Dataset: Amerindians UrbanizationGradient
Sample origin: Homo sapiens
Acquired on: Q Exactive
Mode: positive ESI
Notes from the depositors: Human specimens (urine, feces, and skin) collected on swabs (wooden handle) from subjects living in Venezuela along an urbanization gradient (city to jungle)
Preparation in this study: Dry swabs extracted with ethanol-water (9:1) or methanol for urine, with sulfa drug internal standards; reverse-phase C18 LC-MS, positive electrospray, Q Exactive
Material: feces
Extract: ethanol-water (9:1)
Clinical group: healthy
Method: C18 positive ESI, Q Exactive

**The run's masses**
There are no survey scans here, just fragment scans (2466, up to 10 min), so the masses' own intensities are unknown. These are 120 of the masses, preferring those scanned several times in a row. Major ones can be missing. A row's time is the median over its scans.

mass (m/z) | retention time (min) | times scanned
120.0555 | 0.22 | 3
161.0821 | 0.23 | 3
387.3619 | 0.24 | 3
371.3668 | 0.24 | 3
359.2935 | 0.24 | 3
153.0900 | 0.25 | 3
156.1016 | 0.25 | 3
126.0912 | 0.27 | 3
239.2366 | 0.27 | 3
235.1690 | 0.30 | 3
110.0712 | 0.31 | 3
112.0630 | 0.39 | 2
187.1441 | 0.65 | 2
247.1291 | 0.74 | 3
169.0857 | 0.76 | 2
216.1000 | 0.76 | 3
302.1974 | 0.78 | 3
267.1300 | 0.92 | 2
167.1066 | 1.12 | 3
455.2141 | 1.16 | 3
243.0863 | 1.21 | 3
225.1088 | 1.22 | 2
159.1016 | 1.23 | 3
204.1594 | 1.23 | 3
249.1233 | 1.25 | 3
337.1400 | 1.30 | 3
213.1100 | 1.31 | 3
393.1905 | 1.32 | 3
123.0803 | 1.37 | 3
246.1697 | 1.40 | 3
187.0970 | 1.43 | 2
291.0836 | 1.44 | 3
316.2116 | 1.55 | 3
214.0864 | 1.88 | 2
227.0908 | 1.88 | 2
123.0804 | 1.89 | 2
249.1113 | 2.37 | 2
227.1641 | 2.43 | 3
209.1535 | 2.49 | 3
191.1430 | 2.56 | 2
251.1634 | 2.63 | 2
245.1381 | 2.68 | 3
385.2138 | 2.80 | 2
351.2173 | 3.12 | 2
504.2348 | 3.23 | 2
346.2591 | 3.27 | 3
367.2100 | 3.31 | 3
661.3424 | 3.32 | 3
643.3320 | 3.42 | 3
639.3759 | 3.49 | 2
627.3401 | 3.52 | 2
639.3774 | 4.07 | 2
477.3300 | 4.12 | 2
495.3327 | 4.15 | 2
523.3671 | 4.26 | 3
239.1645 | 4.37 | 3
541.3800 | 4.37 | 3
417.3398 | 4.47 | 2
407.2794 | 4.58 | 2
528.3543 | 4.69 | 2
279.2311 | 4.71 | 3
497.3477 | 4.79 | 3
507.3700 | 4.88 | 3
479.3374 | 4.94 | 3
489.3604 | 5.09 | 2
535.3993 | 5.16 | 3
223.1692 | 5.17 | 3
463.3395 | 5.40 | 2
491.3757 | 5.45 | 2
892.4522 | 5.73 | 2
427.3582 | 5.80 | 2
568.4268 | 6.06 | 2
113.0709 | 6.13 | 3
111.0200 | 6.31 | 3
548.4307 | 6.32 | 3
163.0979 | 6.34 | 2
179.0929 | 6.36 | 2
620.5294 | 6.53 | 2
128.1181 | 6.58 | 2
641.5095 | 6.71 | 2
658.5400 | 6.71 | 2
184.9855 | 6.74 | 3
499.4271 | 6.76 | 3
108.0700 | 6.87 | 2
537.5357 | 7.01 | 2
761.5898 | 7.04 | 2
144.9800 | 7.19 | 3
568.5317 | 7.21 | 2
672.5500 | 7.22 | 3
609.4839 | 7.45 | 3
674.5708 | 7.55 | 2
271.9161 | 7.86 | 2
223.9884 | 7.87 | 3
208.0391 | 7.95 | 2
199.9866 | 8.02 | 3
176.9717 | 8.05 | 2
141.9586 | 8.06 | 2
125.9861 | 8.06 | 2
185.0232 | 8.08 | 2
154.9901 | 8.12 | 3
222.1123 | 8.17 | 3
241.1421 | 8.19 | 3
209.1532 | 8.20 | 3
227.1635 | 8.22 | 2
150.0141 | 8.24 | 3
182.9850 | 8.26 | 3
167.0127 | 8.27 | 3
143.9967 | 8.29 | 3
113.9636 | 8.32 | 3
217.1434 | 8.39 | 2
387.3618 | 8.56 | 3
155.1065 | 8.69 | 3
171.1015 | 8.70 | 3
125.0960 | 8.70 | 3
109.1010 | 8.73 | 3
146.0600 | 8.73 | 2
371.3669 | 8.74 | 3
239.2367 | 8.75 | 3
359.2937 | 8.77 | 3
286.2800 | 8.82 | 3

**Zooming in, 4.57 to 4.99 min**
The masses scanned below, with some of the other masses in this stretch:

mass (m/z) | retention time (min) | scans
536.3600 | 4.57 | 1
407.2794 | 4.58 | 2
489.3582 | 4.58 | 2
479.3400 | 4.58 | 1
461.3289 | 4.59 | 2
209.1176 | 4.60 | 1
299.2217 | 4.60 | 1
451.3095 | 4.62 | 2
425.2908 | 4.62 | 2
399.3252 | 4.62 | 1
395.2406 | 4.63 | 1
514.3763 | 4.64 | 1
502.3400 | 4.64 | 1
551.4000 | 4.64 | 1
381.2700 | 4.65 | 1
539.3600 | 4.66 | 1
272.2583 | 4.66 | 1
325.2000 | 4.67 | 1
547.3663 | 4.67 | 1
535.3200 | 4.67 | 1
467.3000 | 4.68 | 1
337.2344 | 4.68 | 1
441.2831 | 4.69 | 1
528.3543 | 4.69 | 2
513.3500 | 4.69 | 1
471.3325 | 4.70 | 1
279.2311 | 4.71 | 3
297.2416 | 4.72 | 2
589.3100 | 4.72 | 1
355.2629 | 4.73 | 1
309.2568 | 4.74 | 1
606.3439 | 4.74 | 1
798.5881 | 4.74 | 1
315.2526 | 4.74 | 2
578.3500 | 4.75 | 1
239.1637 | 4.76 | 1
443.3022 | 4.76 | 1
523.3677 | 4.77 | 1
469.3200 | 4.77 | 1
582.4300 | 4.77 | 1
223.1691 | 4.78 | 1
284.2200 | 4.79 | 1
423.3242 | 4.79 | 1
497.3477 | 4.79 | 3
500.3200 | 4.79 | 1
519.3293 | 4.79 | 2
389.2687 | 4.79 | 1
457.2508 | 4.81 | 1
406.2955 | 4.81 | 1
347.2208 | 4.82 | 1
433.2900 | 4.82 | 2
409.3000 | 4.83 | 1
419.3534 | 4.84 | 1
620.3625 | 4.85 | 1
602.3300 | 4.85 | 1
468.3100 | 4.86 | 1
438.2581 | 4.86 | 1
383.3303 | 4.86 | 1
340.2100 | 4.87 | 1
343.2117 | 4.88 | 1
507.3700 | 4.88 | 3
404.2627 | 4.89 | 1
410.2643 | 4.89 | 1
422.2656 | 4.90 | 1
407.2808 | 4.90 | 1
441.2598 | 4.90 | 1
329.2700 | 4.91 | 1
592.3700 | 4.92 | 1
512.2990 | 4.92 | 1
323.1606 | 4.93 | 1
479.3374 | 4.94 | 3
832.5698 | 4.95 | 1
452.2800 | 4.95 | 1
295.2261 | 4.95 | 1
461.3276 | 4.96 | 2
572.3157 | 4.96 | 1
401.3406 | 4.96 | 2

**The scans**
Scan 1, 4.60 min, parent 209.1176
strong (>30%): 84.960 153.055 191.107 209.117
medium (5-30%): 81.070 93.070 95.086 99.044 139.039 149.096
Mass differences fit H2O to 191.107, C4H8 to 153.055, C2H4O2 to 149.096. Ion formula C12H17O3+; adduct and structure open. (p = 0.99)

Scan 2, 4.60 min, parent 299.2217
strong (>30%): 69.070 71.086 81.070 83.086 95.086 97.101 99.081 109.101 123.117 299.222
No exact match. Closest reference: MG 12:0 ([M+H-H2O]+ 257.2111), shifted by +42.0106 (+C2H2O). That gives C17H31O4+. Treat the relationship as a lead only.

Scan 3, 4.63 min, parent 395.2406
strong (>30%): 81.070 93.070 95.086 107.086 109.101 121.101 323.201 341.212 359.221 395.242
Mass differences fit 2 H2O to 359.221. Likely formula C20H36O6 ([M+Na]+, ion C20H36NaO6+). This scan alone may not settle the call. (p = 0.72)

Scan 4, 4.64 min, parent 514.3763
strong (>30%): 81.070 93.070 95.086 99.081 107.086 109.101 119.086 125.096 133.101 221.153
By mass alone: 109.101 C8H13+, 107.086 C8H11+, 95.086 C7H11+, 93.070 C7H9+, 81.070 C6H9+. Tentative formulas, best first: C28H52NO7+, score 0.08.

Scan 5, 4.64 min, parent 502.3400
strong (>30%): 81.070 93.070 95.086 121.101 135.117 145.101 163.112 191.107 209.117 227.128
Assigned product ions: 227.128 C12H19O4+, 209.117 C12H17O3+, 191.107 C12H15O2+, 163.112 C11H15O+, 95.086 C7H11+, 81.070 C6H9+. Likely formula C26H44O8 ([M+NH4]+, ion C26H48NO8+). (p = 0.91).
Chance of each structure for C26H44O8 [M+NH4]+: Pseudomonic acid C, CC(=CC(=O)OCCCCCCCCC(=O)O)CC1OCC(CC=CC(C)C(C)O)C(O)C1O (20%); CC(=CC(=O)CCCCCCCCC(=O)O)CC1OCC(CC2OC2C(C)C(C)O)C(O)C1O (9%); none of these (71%)

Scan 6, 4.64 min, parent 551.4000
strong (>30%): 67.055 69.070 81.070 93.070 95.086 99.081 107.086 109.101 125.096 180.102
By mass alone: 95.086 C7H11+, 93.070 C7H9+, 81.070 C6H9+, 69.070 C5H9+, 67.055 C5H7+.

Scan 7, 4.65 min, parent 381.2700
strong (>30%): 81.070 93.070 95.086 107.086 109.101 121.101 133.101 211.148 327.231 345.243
By mass alone: 109.101 C8H13+, 107.086 C8H11+, 95.086 C7H11+, 93.070 C7H9+, 81.070 C6H9+.

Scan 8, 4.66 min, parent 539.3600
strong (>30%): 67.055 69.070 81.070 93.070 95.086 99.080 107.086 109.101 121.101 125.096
Best ion formula, uncertain: C30H51O8+. This ion alone may not settle the call. (p = 0.84)

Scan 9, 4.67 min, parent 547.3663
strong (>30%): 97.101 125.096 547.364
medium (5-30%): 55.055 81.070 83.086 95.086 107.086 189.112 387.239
By mass alone: 107.086 C8H11+, 97.101 C7H13+, 95.086 C7H11+, 81.070 C6H9+, 55.055 C4H7+.

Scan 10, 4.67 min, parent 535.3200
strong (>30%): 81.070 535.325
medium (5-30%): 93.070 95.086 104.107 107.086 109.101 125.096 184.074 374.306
By mass alone: 107.086 C8H11+, 104.107 C5H14NO+, 95.086 C7H11+, 93.070 C7H9+, 81.070 C6H9+. Possible markers: 104.107 (choline). Tentative formulas, best first: C29H47N2O5S+, score 0.23.

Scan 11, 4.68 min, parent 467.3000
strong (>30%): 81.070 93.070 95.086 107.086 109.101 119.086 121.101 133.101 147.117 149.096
Fragments: 107.086 C8H11+, 95.086 C7H11+, 93.070 C7H9+, 81.070 C6H9+. Best ion formula, uncertain: C26H43O7+. (p = 0.81)

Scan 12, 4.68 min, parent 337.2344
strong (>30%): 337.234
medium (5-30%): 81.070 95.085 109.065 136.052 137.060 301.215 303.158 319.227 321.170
Mass differences fit 2 H2O to 301.215. Likely formula C18H34O4 ([M+Na]+, ion C18H34NaO4+). This scan alone may not settle the call. (p = 0.85)

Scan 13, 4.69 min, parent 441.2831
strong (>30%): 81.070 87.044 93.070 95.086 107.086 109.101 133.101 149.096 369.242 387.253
Ion formula C24H41O7+; adduct and structure open. This ion alone may not settle the call. (p = 0.97)

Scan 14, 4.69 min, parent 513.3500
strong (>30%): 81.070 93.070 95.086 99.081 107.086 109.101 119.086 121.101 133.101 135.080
By mass alone: 109.101 C8H13+, 107.086 C8H11+, 95.086 C7H11+, 93.070 C7H9+, 81.070 C6H9+.

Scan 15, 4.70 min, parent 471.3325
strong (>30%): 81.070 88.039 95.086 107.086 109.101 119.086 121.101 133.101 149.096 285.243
By mass alone: 109.101 C8H13+, 107.086 C8H11+, 95.086 C7H11+, 88.039 C3H6NO2+, 81.070 C6H9+.

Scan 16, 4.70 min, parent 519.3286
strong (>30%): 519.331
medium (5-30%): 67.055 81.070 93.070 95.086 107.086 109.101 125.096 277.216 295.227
Best ion formula, uncertain: C30H47O7+. This scan alone may not settle the call. (p = 0.83).
Chance of each structure for C30H46O7 [M+H]+: Cucurbitacin F, CC(C)(O)C=CC(=O)C(C)(O)C1C(O)CC2(C)C3CC=C4C(CC(O)C(O)C4(C)C)C3(C)C(=O)CC12C (30%); none of these (70%)

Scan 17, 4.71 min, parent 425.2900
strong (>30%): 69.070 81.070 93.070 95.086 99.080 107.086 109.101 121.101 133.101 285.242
Likely formula C24H40O6 ([M+H]+, ion C24H41O6+). (p = 0.76).
Chance of each structure for C24H40O6 [M+H]+: muqubilone, CC(=O)CCCC(C)(C)C(=O)CCC(C)=CCCC1(C)CCC(C(C)C(=O)O)OO1 (23%); CCC1C(CCCCCCC2(C)CC(C)(CC(=O)O)OO2)C2C(O)C(O)C=C(C)C12 (4%); none of these (73%)

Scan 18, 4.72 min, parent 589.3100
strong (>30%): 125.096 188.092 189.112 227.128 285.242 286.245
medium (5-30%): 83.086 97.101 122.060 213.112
By mass alone: 97.101 C7H13+, 83.086 C6H11+.

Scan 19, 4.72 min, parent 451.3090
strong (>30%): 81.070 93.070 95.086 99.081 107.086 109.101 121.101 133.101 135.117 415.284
Fragment formulas: 109.101 C8H13+, 107.086 C8H11+, 99.081 C6H11O+, 95.086 C7H11+, 93.070 C7H9+, 81.070 C6H9+. Likely formula C26H42O6 ([M+H]+, ion C26H43O6+). (p = 0.71)

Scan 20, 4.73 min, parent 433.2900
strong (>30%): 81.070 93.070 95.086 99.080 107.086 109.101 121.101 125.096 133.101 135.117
Ion C24H42NaO5+; neutral C24H42O5, RDBE 4; structure open.

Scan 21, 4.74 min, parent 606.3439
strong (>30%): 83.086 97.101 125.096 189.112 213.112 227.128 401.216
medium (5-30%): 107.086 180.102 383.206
Assigned ions: 227.128 C12H19O4+, 189.112 C9H17O4+, 125.096 C8H13O+, 97.101 C7H13+. Ion formula C29H52NO12+; adduct and structure open. (p = 0.98) Class: Glycerolipids.

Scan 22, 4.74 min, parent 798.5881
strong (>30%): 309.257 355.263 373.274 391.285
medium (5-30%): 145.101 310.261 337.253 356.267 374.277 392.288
Likely 12-Ketolithocholic acid, CC(CCC(=O)O)C1CCC2C3CCC4CC(O)CCC4(C)C3CC(=O)C12C or a close isomer (C24H38O4, [2M+NH4]+). (p = 0.77) Class: Steroids and steroid derivatives. This ion alone may not settle the call.

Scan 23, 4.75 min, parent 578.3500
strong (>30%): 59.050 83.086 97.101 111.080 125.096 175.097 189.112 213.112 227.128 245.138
Fragment formulas: 189.112 C9H17O4+, 125.096 C8H13O+. Best ion formula, uncertain: C28H52NO11+.

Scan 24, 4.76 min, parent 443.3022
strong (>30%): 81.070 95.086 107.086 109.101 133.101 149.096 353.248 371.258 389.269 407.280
Fragment formulas: 407.280 C24H39O5+, 389.269 C24H37O4+, 371.258 C24H35O3+, 81.070 C6H9+. Formula only (level 4): C24H42O7, [M+H]+.

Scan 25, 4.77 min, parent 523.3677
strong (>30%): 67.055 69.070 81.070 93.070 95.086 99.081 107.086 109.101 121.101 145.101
By mass alone: 109.101 C8H13+, 95.086 C7H11+, 93.070 C7H9+, 81.070 C6H9+, 69.070 C5H9+. Tentative formulas, best first: C36H47N2O+, score 0.36.

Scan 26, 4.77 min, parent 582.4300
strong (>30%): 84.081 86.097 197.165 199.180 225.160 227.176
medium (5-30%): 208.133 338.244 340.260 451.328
By mass alone: 86.097 C5H12N+, 84.081 C5H10N+. Possible markers: 86.097 (leucine or isoleucine immonium), 84.081 (lysine or pipecolate immonium).

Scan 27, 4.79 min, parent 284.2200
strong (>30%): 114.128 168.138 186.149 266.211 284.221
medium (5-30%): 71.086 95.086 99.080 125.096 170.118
Ion formula C16H30NO3+; adduct and structure open. (p = 0.99)

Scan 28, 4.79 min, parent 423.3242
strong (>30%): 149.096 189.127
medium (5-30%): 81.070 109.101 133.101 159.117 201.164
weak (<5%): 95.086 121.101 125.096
Ion formula C29H43O2+; adduct and structure open. (p = 0.99) Class: Prenol lipids.

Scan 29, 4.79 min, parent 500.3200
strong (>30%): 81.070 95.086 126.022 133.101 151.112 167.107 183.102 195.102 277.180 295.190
Likely formula C26H42O8 ([M+NH4]+, ion C26H46NO8+). (p = 0.92)

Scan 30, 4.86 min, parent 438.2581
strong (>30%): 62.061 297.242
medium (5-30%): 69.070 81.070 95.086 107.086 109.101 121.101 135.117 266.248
Assigned product ions: 297.242 C18H33O3+, 62.061 C2H8NO+. A weak lead: LPE 15:1, C20H40NO7P, [M+H]+. (p = 0.57)

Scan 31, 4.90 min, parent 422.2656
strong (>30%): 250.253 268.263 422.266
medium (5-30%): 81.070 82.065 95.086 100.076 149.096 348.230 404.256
Peaks explained: 348.230 C17H35NO4P+, 268.263 C17H34NO+, 250.253 C17H32N+, 95.086 C7H11+, 82.065 C5H8N+, 81.070 C6H9+. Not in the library, but it fragments like LPE O-18:2 offset by -42.0470 = -C3H6. So [M+H]+ of C20H40NO6P. Treat the relationship as a lead only.

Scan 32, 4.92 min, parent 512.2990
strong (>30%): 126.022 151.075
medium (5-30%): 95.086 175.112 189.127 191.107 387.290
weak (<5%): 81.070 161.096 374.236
Fragment formulas: 191.107 C12H15O2+, 189.127 C13H17O+, 175.112 C12H15O+, 151.075 C9H11O2+, 126.022 C2H8NO3S+, 95.086 C7H11+. Likely formula C27H45NO6S ([M+H]+, ion C27H46NO6S+). (p = 0.82).
Chance of each structure for C27H45NO6S [M+H]+: Cc1c(O)cc2c(c1C)OC(C)(CCCC(C)CCCC(C)CCC(=O)NCCS(=O)(=O)O)CC2 (in silico) (17%); none of these (83%)

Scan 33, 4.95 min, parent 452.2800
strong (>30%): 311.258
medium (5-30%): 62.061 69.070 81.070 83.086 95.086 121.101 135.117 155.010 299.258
C21H42NO7P, [M+H]+: LPE 16:1 or an isomer (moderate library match). Double-bond position and branching are not determined. Compound class: lysophosphatidylethanolamine.

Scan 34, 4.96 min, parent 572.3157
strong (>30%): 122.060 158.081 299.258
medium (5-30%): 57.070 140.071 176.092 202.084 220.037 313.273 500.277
By mass alone: 57.070 C4H9+.

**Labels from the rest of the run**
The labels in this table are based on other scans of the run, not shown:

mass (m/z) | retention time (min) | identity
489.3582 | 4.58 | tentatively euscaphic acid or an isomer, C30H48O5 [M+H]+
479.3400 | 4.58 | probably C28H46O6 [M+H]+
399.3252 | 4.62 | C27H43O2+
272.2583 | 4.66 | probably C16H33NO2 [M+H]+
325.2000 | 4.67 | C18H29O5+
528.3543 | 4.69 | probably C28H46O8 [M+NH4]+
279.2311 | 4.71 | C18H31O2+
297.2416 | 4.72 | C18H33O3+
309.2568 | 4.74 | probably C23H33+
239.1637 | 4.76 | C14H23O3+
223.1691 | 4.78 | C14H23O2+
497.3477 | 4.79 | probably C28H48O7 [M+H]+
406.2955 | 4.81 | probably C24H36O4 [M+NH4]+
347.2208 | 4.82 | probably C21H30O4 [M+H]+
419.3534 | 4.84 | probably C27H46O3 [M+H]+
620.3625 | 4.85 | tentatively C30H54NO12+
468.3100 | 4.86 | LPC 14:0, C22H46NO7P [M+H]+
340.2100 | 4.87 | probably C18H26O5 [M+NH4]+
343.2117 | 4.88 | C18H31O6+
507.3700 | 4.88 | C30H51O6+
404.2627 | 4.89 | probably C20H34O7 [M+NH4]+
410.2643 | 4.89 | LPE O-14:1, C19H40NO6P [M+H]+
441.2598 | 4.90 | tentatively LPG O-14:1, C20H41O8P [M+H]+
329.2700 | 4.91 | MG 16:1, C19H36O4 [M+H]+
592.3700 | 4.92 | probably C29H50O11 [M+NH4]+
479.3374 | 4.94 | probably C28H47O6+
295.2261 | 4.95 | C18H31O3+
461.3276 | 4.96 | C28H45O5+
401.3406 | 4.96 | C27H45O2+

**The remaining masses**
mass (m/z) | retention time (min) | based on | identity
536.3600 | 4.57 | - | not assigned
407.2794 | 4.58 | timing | probably [M+H-H2O]+ of the molecule that gives 425.2908 (C24H40O6)
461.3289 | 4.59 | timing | probably [M+H-H2O]+ of the molecule that gives 479.3400 (C28H46O6)
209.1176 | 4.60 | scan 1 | C12H17O3+
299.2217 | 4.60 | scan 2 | C17H31O4+
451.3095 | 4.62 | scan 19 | probably C26H42O6 [M+H]+
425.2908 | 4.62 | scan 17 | probably C24H40O6 [M+H]+
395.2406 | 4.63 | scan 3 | probably C20H36O6 [M+Na]+
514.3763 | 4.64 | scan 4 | not assigned
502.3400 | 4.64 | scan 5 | probably C26H44O8 [M+NH4]+
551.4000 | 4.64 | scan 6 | not assigned
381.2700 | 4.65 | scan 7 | not assigned
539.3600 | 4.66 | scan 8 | tentatively C30H51O8+
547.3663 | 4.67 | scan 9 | not assigned
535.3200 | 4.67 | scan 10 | not assigned
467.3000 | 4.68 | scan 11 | tentatively C26H43O7+
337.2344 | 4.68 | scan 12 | probably C18H34O4 [M+Na]+
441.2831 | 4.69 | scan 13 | probably C24H41O7+
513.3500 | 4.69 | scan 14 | not assigned
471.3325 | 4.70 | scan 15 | not assigned
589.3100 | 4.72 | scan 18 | not assigned
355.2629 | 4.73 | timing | probably [M+H-2H2O]+ of the molecule that gives 798.5881 (likely 12-Ketolithocholic acid or an isomer)
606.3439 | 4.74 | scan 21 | C29H52NO12+
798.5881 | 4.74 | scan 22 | likely 12-Ketolithocholic acid or an isomer, C24H38O4 [2M+NH4]+
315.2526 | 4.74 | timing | probably [M+H]+ of the molecule that gives 337.2344 (C18H34O4)
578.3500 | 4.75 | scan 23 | tentatively C28H52NO11+
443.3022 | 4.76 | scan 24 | probably C24H42O7 [M+H]+
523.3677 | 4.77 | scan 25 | not assigned
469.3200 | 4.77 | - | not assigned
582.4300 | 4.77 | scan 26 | not assigned
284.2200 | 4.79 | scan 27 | C16H30NO3+
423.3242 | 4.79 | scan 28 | C29H43O2+
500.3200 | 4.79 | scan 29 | probably C26H42O8 [M+NH4]+
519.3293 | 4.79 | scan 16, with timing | tentatively C30H47O7+, though it may just be [M+Na]+ of the molecule that gives 497.3477 (C28H48O7)
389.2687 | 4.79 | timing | probably [M+H]+ of the molecule that gives 406.2955 (C24H36O4)
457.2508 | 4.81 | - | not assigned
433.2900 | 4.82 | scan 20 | C24H42NaO5+
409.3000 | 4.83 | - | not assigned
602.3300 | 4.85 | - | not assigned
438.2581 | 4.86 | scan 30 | tentatively LPE 15:1, C20H40NO7P [M+H]+
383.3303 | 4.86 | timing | probably [M+H-2H2O]+ of the molecule that gives 419.3534 (C27H46O3)
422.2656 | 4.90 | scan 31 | probably C20H40NO6P [M+H]+
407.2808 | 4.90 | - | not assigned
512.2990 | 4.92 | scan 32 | probably C27H45NO6S [M+H]+
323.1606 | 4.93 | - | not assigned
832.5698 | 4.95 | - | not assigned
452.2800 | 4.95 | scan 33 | tentatively LPE 16:1 or an isomer, C21H42NO7P [M+H]+
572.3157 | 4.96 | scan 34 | not assigned

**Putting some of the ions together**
- At 4.58 min, 2 masses probably come from one molecule, C28H46O6: 479.3400 [M+H]+ and 461.3289 [M+H-H2O]+.
- At 4.62 min, 2 masses probably come from one molecule, C24H40O6: 425.2908 [M+H]+ and 407.2794 [M+H-H2O]+.
- At 4.68 min, 2 masses probably come from one molecule, C18H34O4: 337.2344 [M+Na]+ and 315.2526 [M+H]+.
- At 4.74 min, 2 masses probably come from one molecule, likely 12-Ketolithocholic acid or an isomer (C24H38O4): 798.5881 [2M+NH4]+ and 355.2629 [M+H-2H2O]+.
- At 4.81 min, 2 masses probably come from one molecule, C24H36O4: 406.2955 [M+NH4]+ and 389.2687 [M+H]+.
- At 4.84 min, 2 masses probably come from one molecule, C27H46O3: 419.3534 [M+H]+ and 383.3303 [M+H-2H2O]+.